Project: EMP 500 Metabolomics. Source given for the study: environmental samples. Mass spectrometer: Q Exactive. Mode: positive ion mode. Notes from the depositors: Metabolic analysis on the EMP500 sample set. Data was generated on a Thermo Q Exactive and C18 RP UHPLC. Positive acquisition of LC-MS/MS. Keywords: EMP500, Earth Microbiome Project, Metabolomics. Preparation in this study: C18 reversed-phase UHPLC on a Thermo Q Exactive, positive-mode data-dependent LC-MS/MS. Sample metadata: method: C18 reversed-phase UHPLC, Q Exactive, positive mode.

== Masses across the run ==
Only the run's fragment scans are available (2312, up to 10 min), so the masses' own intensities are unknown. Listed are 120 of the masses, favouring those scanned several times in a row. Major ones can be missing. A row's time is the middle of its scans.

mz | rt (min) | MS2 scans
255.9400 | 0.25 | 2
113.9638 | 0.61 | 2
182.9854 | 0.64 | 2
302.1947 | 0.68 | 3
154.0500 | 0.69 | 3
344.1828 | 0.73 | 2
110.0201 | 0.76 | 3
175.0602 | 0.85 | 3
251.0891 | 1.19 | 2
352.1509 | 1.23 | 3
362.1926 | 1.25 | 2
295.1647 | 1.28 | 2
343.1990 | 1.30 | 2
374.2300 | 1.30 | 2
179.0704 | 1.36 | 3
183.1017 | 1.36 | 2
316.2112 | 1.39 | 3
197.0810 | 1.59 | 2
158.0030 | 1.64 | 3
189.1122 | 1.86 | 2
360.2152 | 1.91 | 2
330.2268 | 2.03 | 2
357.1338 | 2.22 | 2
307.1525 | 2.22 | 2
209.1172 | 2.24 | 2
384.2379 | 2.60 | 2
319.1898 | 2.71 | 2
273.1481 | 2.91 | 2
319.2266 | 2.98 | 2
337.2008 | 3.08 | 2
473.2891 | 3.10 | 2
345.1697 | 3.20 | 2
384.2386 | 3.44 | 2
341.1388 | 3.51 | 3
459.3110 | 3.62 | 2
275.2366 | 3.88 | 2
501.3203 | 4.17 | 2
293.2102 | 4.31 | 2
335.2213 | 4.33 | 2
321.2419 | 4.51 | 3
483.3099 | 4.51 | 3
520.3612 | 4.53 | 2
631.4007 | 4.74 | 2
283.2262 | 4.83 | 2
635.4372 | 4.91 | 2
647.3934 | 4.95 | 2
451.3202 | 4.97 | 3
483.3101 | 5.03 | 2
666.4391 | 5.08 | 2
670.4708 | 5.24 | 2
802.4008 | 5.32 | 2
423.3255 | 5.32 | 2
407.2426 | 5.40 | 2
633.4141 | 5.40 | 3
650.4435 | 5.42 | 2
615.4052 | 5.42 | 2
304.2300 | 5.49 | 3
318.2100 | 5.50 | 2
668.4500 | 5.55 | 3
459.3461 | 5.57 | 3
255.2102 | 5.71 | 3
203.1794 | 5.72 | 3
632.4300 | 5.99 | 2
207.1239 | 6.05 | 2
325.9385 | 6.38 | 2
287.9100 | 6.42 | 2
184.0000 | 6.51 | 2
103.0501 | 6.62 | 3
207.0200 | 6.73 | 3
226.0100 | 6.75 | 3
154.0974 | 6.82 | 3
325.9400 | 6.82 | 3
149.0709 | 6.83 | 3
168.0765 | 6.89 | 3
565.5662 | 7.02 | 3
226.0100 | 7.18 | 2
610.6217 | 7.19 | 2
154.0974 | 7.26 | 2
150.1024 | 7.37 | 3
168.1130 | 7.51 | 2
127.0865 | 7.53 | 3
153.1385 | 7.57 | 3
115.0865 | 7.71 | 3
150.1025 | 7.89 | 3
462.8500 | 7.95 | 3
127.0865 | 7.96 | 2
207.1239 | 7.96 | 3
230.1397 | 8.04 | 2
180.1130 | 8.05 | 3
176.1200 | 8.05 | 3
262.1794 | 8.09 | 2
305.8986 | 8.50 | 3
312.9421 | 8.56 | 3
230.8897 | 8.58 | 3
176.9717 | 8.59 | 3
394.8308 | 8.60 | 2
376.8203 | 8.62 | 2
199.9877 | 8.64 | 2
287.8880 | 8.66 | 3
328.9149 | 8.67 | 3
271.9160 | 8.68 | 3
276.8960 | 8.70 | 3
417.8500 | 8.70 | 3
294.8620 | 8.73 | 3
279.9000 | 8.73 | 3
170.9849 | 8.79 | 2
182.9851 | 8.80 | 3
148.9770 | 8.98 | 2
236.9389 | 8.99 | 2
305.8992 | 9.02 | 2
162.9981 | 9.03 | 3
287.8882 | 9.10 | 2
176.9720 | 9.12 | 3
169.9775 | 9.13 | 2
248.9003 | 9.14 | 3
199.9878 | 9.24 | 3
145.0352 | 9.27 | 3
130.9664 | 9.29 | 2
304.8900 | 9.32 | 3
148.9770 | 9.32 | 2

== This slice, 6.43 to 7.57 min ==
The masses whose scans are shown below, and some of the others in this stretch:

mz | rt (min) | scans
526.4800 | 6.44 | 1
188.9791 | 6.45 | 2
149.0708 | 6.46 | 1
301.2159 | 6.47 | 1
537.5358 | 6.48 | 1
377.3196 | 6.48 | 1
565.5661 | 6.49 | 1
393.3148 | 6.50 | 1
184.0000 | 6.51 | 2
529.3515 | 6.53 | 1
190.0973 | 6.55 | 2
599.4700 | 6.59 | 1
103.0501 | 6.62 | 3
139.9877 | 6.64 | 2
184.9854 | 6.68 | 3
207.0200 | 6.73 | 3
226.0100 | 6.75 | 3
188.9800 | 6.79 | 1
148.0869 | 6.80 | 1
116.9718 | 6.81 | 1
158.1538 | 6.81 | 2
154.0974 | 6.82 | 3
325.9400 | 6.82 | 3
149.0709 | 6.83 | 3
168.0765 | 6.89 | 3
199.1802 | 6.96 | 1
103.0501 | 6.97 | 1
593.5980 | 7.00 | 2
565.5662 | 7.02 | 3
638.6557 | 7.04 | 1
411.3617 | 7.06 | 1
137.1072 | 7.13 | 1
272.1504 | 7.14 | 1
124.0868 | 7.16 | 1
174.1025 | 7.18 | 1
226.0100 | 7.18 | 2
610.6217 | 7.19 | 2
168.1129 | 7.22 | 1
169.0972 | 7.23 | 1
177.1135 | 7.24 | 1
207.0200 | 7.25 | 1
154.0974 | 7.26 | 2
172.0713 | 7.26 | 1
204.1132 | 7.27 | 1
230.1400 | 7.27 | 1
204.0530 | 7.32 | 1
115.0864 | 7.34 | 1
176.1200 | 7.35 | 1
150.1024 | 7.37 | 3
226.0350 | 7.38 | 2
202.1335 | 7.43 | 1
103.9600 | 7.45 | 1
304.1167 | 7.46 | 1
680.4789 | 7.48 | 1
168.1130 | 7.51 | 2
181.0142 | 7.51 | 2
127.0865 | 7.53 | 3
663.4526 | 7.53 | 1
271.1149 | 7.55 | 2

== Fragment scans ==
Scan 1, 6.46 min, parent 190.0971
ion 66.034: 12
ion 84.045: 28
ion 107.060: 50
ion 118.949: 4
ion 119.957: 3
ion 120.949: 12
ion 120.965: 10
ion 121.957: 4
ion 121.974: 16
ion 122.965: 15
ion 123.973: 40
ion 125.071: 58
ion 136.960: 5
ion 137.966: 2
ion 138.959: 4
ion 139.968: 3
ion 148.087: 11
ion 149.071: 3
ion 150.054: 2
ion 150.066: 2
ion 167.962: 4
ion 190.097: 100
C10H12N3O+; most likely C10H11N3O as [M+H]+. No structure assigned. (p = 0.91).
Ranked candidates for C10H11N3O [M+H]+:
  Cc1cc(C)n2c(=O)cc(C)nc2n1 (in silico) 0.20
  none of these 0.80
Peak assignments:
  m/z 66.034 C4H4N+
  m/z 84.045 C4H6NO+
  m/z 107.060 C6H7N2+ loss of C4H5NO
  m/z 125.071 C6H9N2O+ loss of C4H3N
  m/z 148.087 C8H10N3+ loss of C2H2O
  m/z 149.071 C8H9N2O+ loss of C2H3N
  m/z 190.097 C10H12N3O+ precursor

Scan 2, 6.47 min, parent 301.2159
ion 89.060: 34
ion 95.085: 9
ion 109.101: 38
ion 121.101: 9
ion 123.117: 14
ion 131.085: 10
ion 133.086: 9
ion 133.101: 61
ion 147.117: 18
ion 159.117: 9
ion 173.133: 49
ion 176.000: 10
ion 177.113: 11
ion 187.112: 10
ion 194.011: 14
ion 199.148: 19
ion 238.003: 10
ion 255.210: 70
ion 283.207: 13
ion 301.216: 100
Ion formula C20H29O2+; adduct and structure open. (p = 1.00).
Peak assignments:
  m/z 95.085 C7H11+
  m/z 109.101 C8H13+
  m/z 123.117 C9H15+
  m/z 173.133 C13H17+
  m/z 187.112 C13H15O+
  m/z 199.148 C15H19+
  m/z 255.210 C19H27+ loss of CH2O2
  m/z 283.207 C20H27O+ loss of H2O
  m/z 301.216 C20H29O2+ precursor

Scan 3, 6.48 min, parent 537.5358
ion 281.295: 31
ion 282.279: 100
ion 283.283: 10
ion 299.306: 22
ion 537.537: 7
Tentatively N-[2-(hexadecanoylamino)ethyl]hexadecanamide, CCCCCCCCCCCCCCCC(=O)NCCNC(=O)CCCCCCCCCCCCCCC or a related isomer (C34H68N2O2, [M+H]+). (p = 0.68). Class: Fatty Acyls.
Peak assignments:
  m/z 281.295 C18H37N2+
  m/z 282.279 C18H36NO+
  m/z 299.306 C18H39N2O+
  m/z 537.537 C34H69N2O2+ precursor

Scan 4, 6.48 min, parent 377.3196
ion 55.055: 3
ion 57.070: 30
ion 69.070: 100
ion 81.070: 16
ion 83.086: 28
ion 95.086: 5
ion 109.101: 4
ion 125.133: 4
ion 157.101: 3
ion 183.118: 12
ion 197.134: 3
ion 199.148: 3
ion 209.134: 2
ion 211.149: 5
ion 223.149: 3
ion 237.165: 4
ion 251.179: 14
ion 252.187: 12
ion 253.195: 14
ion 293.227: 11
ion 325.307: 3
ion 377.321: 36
Ion formula C28H41+; adduct and structure open. (p = 1.00). Class: Steroids and steroid derivatives.
Peak assignments:
  m/z 57.070 C4H9+
  m/z 69.070 C5H9+
  m/z 81.070 C6H9+
  m/z 83.086 C6H11+
  m/z 95.086 C7H11+
  m/z 109.101 C8H13+
  m/z 125.133 C9H17+
  m/z 211.149 C16H19+
  m/z 251.179 C19H23+
  m/z 252.187 C19H24+•
  m/z 253.195 C19H25+
  m/z 293.227 C22H29+ loss of C6H12
  m/z 377.321 C28H41+ precursor

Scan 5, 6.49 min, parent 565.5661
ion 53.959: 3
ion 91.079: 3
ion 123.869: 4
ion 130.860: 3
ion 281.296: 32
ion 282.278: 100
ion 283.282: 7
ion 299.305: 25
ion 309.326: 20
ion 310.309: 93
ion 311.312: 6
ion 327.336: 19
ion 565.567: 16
Likely N-[2-(hexadecanoylamino)ethyl]octadecanamide, CCCCCCCCCCCCCCCCCC(=O)NCCNC(=O)CCCCCCCCCCCCCCC or a close isomer (C36H72N2O2, [M+H]+). (p = 0.73). Class: Fatty Acyls.
Peak assignments:
  m/z 281.296 C18H37N2+
  m/z 282.278 C18H36NO+
  m/z 299.305 C18H39N2O+
  m/z 309.326 C20H41N2+
  m/z 310.309 C20H40NO+
  m/z 327.336 C20H43N2O+
  m/z 565.567 C36H73N2O2+ precursor

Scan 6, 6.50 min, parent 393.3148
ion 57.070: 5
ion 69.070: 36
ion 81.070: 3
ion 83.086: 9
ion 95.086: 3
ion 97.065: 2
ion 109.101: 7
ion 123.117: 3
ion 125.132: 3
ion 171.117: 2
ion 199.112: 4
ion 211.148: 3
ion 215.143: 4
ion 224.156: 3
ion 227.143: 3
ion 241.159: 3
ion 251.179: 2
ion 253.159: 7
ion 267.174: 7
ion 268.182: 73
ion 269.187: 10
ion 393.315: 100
[M+H]+ of C28H40O; best candidate, uncertain: Ergosta-4,6,8(14),22-tetraen-3-one, CC(C)C(C)C=CC(C)C1CCC2=C3C=CC4=CC(=O)CCC4(C)C3CCC21C. (p = 0.68).
Ranked candidates for C28H40O [M+H]+:
  Ergosta-4,6,8(14),22-tetraen-3-one, CC(C)C(C)C=CC(C)C1CCC2=C3C=CC4=CC(=O)CCC4(C)C3CCC21C 0.68
  none of these 0.32
Peak assignments:
  m/z 57.070 C4H9+
  m/z 69.070 C5H9+
  m/z 83.086 C6H11+
  m/z 95.086 C7H11+
  m/z 109.101 C8H13+
  m/z 199.112 C14H15O+
  m/z 211.148 C16H19+
  m/z 215.143 C15H19O+
  m/z 253.159 C18H21O+
  m/z 267.174 C19H23O+
  m/z 268.182 C19H24O+•
  m/z 393.315 C28H41O+ precursor

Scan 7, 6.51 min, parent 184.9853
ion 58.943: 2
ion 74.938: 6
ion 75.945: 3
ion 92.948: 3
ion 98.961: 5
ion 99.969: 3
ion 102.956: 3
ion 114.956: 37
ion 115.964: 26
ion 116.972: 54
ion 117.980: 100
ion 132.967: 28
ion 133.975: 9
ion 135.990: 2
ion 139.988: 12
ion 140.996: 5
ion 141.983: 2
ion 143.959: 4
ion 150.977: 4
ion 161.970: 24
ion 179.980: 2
Reads as inorganic or metal-containing ion. (p = 0.80)

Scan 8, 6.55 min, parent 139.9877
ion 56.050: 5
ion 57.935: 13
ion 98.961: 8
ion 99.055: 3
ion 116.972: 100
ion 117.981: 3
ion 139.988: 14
Reads as inorganic or metal-containing ion. A better scan would help confirm this. (p = 0.78)

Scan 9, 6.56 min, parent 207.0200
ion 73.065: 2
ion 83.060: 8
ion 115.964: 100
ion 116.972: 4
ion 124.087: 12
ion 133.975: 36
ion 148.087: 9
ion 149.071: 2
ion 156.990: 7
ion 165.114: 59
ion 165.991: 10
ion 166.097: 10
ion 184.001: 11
Unassigned.

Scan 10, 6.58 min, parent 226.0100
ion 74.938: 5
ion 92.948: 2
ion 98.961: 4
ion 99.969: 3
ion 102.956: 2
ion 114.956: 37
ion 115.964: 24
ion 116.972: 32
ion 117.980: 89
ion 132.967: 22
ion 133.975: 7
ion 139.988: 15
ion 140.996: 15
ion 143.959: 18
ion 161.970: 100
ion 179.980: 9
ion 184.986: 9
Reads as inorganic or metal-containing ion. (p = 0.80)

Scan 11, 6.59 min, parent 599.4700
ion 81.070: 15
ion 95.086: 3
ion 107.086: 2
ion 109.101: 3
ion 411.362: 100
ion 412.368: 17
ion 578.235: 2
C38H63O5+; most likely C38H62O5 as [M+H]+. No structure assigned. (p = 0.79). Class: Steroids and steroid derivatives.
Ranked candidates for C38H62O5 [M+H]+:
  CCC(CCC(C)C1CCC2C3C(=O)C=C4CC(OC(=O)CCCCCCCC(=O)O)CCC4(C)C3CCC12C)C(C)C (in silico) 0.13
  CCCCCCCCCCCCC=CC12C(=O)OC3(C)OC4(C)OC(=O)C(=CC1CCCCCCCCCCCC)C4C32 0.06
  none of these 0.81
Peak assignments:
  m/z 81.070 C6H9+
  m/z 411.362 C29H47O+

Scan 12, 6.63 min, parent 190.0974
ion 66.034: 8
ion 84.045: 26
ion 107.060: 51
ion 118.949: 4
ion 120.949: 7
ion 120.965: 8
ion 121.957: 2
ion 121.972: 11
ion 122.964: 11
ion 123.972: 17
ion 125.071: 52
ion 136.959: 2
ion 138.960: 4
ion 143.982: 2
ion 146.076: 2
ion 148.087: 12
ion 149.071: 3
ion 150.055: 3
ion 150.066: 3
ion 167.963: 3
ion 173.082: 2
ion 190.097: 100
C10H12N3O+; most likely C10H11N3O as [M+H]+. No structure assigned. (p = 0.92).
Ranked candidates for C10H11N3O [M+H]+:
  Cc1cc(C)n2c(=O)cc(C)nc2n1 (in silico) 0.20
  none of these 0.80
Peak assignments:
  m/z 66.034 C4H4N+
  m/z 84.045 C4H6NO+
  m/z 107.060 C6H7N2+ loss of C4H5NO
  m/z 125.071 C6H9N2O+ loss of C4H3N
  m/z 148.087 C8H10N3+ loss of C2H2O
  m/z 149.071 C8H9N2O+ loss of C2H3N
  m/z 150.066 C7H8N3O+ loss of C3H4
  m/z 190.097 C10H12N3O+ precursor

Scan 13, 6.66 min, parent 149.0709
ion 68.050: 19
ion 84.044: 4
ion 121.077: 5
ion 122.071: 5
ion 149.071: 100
C8H9N2O+; most likely C8H8N2O as [M+H]+. No structure assigned. (p = 0.90).
Ranked candidates for C8H8N2O [M+H]+:
  5-methyl-2-pyrrol-1-yl-1,3-oxazole, Cc1cnc(-n2cccc2)o1 0.14
  3-(4-methylpyrimidin-2-yl)prop-2-yn-1-ol, Cc1ccnc(C#CCO)n1 0.06
  2-(2-cyclopropyl-1,3-oxazol-5-yl)acetonitrile, N#CCc1cnc(C2CC2)o1 0.03
  none of these 0.77
Peak assignments:
  m/z 68.050 C4H6N+ loss of C4H3NO
  m/z 84.044 C4H6NO+ loss of C4H3N
  m/z 121.077 C7H9N2+ loss of CO
  m/z 149.071 C8H9N2O+ precursor

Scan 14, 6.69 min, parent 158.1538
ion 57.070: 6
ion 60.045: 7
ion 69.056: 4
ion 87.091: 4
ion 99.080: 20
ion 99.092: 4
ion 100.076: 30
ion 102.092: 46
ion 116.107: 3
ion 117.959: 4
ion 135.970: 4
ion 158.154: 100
C9H20NO+; most likely C9H19NO as [M+H]+. No structure assigned. (p = 0.94).
Ranked candidates for C9H19NO [M+H]+:
  N,N-dibutylformamide, CCCCN(C=O)CCCC 0.08
  N-heptylacetamide, CCCCCCCNC(C)=O 0.05
  3-methyl-N-propylpentanamide, CCCNC(=O)CC(C)CC 0.05
  none of these 0.82
Peak assignments:
  m/z 57.070 C4H9+
  m/z 60.045 C2H6NO+ loss of C7H14
  m/z 99.080 C6H11O+ loss of C3H9N
  m/z 100.076 C5H10NO+ loss of C4H10
  m/z 102.092 C5H12NO+ loss of C4H8
  m/z 116.107 C6H14NO+ loss of C3H6
  m/z 158.154 C9H20NO+ precursor

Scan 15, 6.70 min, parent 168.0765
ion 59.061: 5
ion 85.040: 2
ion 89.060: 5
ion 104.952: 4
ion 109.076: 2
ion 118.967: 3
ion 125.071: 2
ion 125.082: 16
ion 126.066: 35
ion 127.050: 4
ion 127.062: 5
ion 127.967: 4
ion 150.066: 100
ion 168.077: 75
C7H10N3O2+; most likely C7H9N3O2 as [M+H]+. No structure assigned. (p = 0.96).
Ranked candidates for C7H9N3O2 [M+H]+:
  N-(6-methoxypyrimidin-4-yl)acetamide, COc1cc(NC(C)=O)ncn1 0.06
  CC(=O)c1c(N)nc(C)[nH]c1=O (in silico) 0.04
  N-(2-methyl-6-oxo-1H-pyrimidin-4-yl)acetamide, CC(=O)Nc1cc(=O)[nH]c(C)n1 (in silico) 0.03
  none of these 0.87
Peak assignments:
  m/z 59.061 C2H7N2+
  m/z 126.066 C5H8N3O+ loss of C2H2O
  m/z 127.050 C5H7N2O2+ loss of C2H3N
  m/z 150.066 C7H8N3O+ loss of H2O
  m/z 168.077 C7H10N3O2+ precursor

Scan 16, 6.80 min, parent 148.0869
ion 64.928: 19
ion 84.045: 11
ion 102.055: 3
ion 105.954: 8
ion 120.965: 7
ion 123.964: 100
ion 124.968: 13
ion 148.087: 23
Ion formula probably C8H10N3+. May be an in-source fragment. Some main peaks are unassigned, so the spectrum may be mixed.

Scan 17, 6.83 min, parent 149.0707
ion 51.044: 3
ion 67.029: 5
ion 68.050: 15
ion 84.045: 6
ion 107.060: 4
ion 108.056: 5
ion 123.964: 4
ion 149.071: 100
Ion formula C8H9N2O+; adduct and structure open. (p = 0.99).
Peak assignments:
  m/z 67.029 C3H3N2+ loss of C5H6O
  m/z 68.050 C4H6N+ loss of C4H3NO
  m/z 84.045 C4H6NO+ loss of C4H3N
  m/z 107.060 C6H7N2+ loss of C2H2O
  m/z 149.071 C8H9N2O+ precursor

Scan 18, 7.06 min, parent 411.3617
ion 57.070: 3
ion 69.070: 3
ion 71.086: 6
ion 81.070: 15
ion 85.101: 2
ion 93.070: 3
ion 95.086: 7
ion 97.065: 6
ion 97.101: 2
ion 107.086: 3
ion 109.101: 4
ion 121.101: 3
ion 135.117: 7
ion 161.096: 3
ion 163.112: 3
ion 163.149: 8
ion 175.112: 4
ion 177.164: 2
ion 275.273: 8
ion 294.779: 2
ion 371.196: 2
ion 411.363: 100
Ion formula C29H47O+; adduct and structure open. (p = 0.99). Class: Steroids and steroid derivatives.
Ranked candidates for C29H46O [M+H]+:
  Stigmasta-4,6-dien-3-one, CCC(CCC(C)C1CCC2C3C=CC4=CC(=O)CCC4(C)C3CCC12C)C(C)C 0.28
  Stigmasta-3,5-dien-7-one, CCC(CCC(C)C1CCC2C3C(=O)C=C4C=CCCC4(C)C3CCC12C)C(C)C 0.08
  2,4-Methylene cholesterol, C=C1CC2(C)C(=CCC3C2CCC2(C)C(C(C)CCCC(C)C)CCC32)C(=C)C1O 0.03
  none of these 0.61
Peak assignments:
  m/z 57.070 C4H9+
  m/z 69.070 C5H9+
  m/z 71.086 C5H11+
  m/z 81.070 C6H9+
  m/z 85.101 C6H13+
  m/z 93.070 C7H9+
  m/z 95.086 C7H11+
  m/z 97.065 C6H9O+
  m/z 97.101 C7H13+
  m/z 107.086 C8H11+
  m/z 109.101 C8H13+
  m/z 135.117 C10H15+
  m/z 161.096 C11H13O+
  m/z 163.112 C11H15O+
  m/z 163.149 C12H19+
  m/z 175.112 C12H15O+
  m/z 177.164 C13H21+
  m/z 275.273 C20H35+
  m/z 411.363 C29H47O+ precursor

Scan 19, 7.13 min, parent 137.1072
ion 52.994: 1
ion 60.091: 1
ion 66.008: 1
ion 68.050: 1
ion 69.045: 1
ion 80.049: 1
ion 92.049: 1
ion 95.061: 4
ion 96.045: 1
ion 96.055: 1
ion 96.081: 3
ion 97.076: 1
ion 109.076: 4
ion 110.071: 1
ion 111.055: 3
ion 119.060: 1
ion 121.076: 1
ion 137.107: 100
Ion formula C8H13N2+; adduct and structure open. (p = 1.00).
Peak assignments:
  m/z 68.050 C4H6N+ loss of C4H7N
  m/z 69.045 C3H5N2+ loss of C5H8
  m/z 80.049 C5H6N+ loss of C3H7N
  m/z 92.049 C6H6N+ loss of C2H7N
  m/z 95.061 C5H7N2+ loss of C3H6
  m/z 96.081 C6H10N+ loss of C2H3N
  m/z 97.076 C5H9N2+ loss of C3H4
  m/z 109.076 C6H9N2+ loss of C2H4
  m/z 121.076 C7H9N2+ loss of CH4
  m/z 137.107 C8H13N2+ precursor

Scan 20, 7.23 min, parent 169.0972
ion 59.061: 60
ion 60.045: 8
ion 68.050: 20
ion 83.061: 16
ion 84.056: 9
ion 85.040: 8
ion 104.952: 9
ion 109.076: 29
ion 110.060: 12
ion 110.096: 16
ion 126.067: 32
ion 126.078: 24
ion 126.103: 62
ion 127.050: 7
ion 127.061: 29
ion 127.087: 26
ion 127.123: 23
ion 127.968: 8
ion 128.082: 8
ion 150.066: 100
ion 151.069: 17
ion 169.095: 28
Ion formula probably C8H13N2O2+.

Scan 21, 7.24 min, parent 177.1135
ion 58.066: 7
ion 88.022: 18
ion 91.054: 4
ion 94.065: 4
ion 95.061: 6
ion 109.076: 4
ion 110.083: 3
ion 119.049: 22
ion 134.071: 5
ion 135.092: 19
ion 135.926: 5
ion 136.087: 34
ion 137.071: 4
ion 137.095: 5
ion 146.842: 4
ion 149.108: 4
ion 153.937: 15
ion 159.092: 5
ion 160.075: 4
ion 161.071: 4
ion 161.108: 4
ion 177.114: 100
Ion formula probably C9H13N4+. A better scan would help confirm this.

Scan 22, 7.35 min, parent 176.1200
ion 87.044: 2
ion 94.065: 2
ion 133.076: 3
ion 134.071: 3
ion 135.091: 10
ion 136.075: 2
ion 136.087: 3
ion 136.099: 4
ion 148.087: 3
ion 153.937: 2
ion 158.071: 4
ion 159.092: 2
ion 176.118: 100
Ion formula C10H14N3+; adduct and structure open. (p = 0.91).
Peak assignments:
  m/z 94.065 C6H8N+ loss of C4H6N2
  m/z 133.076 C8H9N2+ loss of C2H5N
  m/z 134.071 C7H8N3+ loss of C3H6
  m/z 135.091 C8H11N2+ loss of C2H3N
  m/z 136.087 C7H10N3+ loss of C3H4
  m/z 136.099 C8H12N2+•
  m/z 148.087 C8H10N3+ loss of C2H4
  m/z 159.092 C10H11N2+ loss of NH3
  m/z 176.118 C10H14N3+ precursor

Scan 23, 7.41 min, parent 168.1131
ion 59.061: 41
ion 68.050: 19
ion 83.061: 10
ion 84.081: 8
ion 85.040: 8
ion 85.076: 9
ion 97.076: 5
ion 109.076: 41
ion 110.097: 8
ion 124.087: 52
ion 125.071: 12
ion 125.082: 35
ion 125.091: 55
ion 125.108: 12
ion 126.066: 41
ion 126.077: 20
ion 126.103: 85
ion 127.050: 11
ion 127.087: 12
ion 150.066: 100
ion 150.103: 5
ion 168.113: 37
Ion formula probably C8H14N3O+. (p = 0.59).
Peak assignments:
  m/z 59.061 C2H7N2+
  m/z 68.050 C4H6N+
  m/z 83.061 C4H7N2+ loss of C4H7NO
  m/z 84.081 C5H10N+ loss of C3H4N2O
  m/z 85.040 C3H5N2O+ loss of C5H9N
  m/z 85.076 C4H9N2+ loss of C4H5NO
  m/z 97.076 C5H9N2+ loss of C3H5NO
  m/z 109.076 C6H9N2+ loss of C2H5NO
  m/z 110.097 C7H12N+ loss of CH2N2O
  m/z 124.087 C6H10N3+ loss of C2H4O
  m/z 125.071 C6H9N2O+ loss of C2H5N
  m/z 125.108 C7H13N2+ loss of HNCO
  m/z 126.066 C5H8N3O+ loss of C3H6
  m/z 126.103 C6H12N3+ loss of C2H2O
  m/z 127.087 C6H11N2O+ loss of C2H3N
  m/z 150.103 C8H12N3+ loss of H2O
  m/z 168.113 C8H14N3O+ precursor

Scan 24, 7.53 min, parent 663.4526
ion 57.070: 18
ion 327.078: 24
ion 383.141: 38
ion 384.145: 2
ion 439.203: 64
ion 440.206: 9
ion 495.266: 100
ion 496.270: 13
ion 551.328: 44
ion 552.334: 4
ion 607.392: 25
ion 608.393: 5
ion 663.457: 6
Tris(2,4-di-tert-butylphenyl)phosphate, C42H63O4P, [M+H]+, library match (level 2). SMILES CC(C)(C)c1ccc(OP(=O)(Oc2ccc(C(C)(C)C)cc2C(C)(C)C)Oc2ccc(C(C)(C)C)cc2C(C)(C)C)c(C(C)(C)C)c1 Regioisomers cannot be ruled out by MS2. Class: Organic acids and derivatives > Organic phosphoric acids and derivatives.
Peak assignments:
  m/z 327.078 C18H16O4P+
  m/z 383.141 C22H24O4P+
  m/z 439.203 C26H32O4P+
  m/z 495.266 C30H40O4P+
  m/z 551.328 C34H48O4P+
  m/z 607.392 C38H56O4P+ loss of C4H8
  m/z 663.457 C42H64O4P+ precursor

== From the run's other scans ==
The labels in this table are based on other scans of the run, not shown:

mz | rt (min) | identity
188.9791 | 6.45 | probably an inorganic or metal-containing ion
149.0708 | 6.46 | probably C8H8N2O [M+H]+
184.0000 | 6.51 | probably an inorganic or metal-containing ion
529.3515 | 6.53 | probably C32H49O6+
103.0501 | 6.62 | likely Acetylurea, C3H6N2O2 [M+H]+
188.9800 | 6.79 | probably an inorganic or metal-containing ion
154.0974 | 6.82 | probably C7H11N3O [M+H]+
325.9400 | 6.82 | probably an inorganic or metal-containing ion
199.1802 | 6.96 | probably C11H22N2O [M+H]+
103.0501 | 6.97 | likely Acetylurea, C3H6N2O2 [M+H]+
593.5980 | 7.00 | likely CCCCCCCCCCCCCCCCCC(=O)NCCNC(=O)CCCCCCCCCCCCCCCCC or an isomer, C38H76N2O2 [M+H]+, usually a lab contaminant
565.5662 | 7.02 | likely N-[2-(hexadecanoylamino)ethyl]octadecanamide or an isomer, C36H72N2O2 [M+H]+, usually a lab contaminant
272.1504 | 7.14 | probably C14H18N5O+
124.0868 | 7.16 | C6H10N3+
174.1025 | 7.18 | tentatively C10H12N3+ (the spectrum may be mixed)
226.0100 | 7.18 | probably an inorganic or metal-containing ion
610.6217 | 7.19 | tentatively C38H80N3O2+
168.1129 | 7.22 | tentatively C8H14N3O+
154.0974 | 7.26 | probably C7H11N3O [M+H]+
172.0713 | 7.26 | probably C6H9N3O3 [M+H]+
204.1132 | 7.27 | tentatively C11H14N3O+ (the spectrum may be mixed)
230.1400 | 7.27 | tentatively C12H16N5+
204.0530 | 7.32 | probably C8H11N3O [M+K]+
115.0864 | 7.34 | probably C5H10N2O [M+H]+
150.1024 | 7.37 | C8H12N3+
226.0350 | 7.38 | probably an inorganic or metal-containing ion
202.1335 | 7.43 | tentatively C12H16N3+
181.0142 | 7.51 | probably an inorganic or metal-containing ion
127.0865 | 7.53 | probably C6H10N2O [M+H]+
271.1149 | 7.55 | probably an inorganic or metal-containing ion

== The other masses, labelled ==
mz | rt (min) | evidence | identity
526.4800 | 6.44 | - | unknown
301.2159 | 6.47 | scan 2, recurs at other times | C20H29O2+ (perhaps background, or a peak's tail)
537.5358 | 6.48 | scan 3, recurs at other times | tentatively N-[2-(hexadecanoylamino)ethyl]hexadecanamide or an isomer, C34H68N2O2 [M+H]+, usually a lab contaminant (perhaps background, or a peak's tail)
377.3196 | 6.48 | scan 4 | C28H41+
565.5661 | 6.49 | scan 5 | likely N-[2-(hexadecanoylamino)ethyl]octadecanamide or an isomer, C36H72N2O2 [M+H]+, usually a lab contaminant
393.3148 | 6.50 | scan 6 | tentatively Ergosta-4,6,8(14),22-tetraen-3-one, C28H40O [M+H]+
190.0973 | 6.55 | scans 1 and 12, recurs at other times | probably C10H11N3O [M+H]+ (perhaps background, or a peak's tail)
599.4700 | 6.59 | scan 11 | probably C38H62O5 [M+H]+
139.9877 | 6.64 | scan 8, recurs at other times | probably an inorganic or metal-containing ion (perhaps background, or a peak's tail)
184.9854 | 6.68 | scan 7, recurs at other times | probably an inorganic or metal-containing ion (perhaps background, or a peak's tail)
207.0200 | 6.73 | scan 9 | unknown
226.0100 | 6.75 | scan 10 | probably an inorganic or metal-containing ion
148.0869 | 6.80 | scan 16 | tentatively C8H10N3+ (the spectrum may be mixed)
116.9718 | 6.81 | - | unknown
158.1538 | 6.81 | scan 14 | probably C9H19NO [M+H]+
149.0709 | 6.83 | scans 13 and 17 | probably C8H8N2O [M+H]+
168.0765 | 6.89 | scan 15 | probably C7H9N3O2 [M+H]+
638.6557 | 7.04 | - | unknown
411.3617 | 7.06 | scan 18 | C29H47O+
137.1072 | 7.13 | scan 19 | C8H13N2+
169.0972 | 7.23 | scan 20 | tentatively C8H13N2O2+
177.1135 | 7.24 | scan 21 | tentatively C9H13N4+
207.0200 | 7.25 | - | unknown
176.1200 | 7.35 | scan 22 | C10H14N3+
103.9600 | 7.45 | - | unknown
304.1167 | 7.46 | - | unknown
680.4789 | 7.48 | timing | probably [M+NH4]+ of the molecule that gives 663.4526 (putatively Tris(2,4-di-tert-butylphenyl)phosphate), usually a lab contaminant
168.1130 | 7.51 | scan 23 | tentatively C8H14N3O+
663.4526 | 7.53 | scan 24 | putatively Tris(2,4-di-tert-butylphenyl)phosphate, C42H63O4P [M+H]+, usually a lab contaminant

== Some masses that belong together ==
- At 7.53 min, 2 masses probably come from one molecule, putatively Tris(2,4-di-tert-butylphenyl)phosphate (C42H63O4P), usually a lab contaminant: 663.4526 [M+H]+ and 680.4789 [M+NH4]+.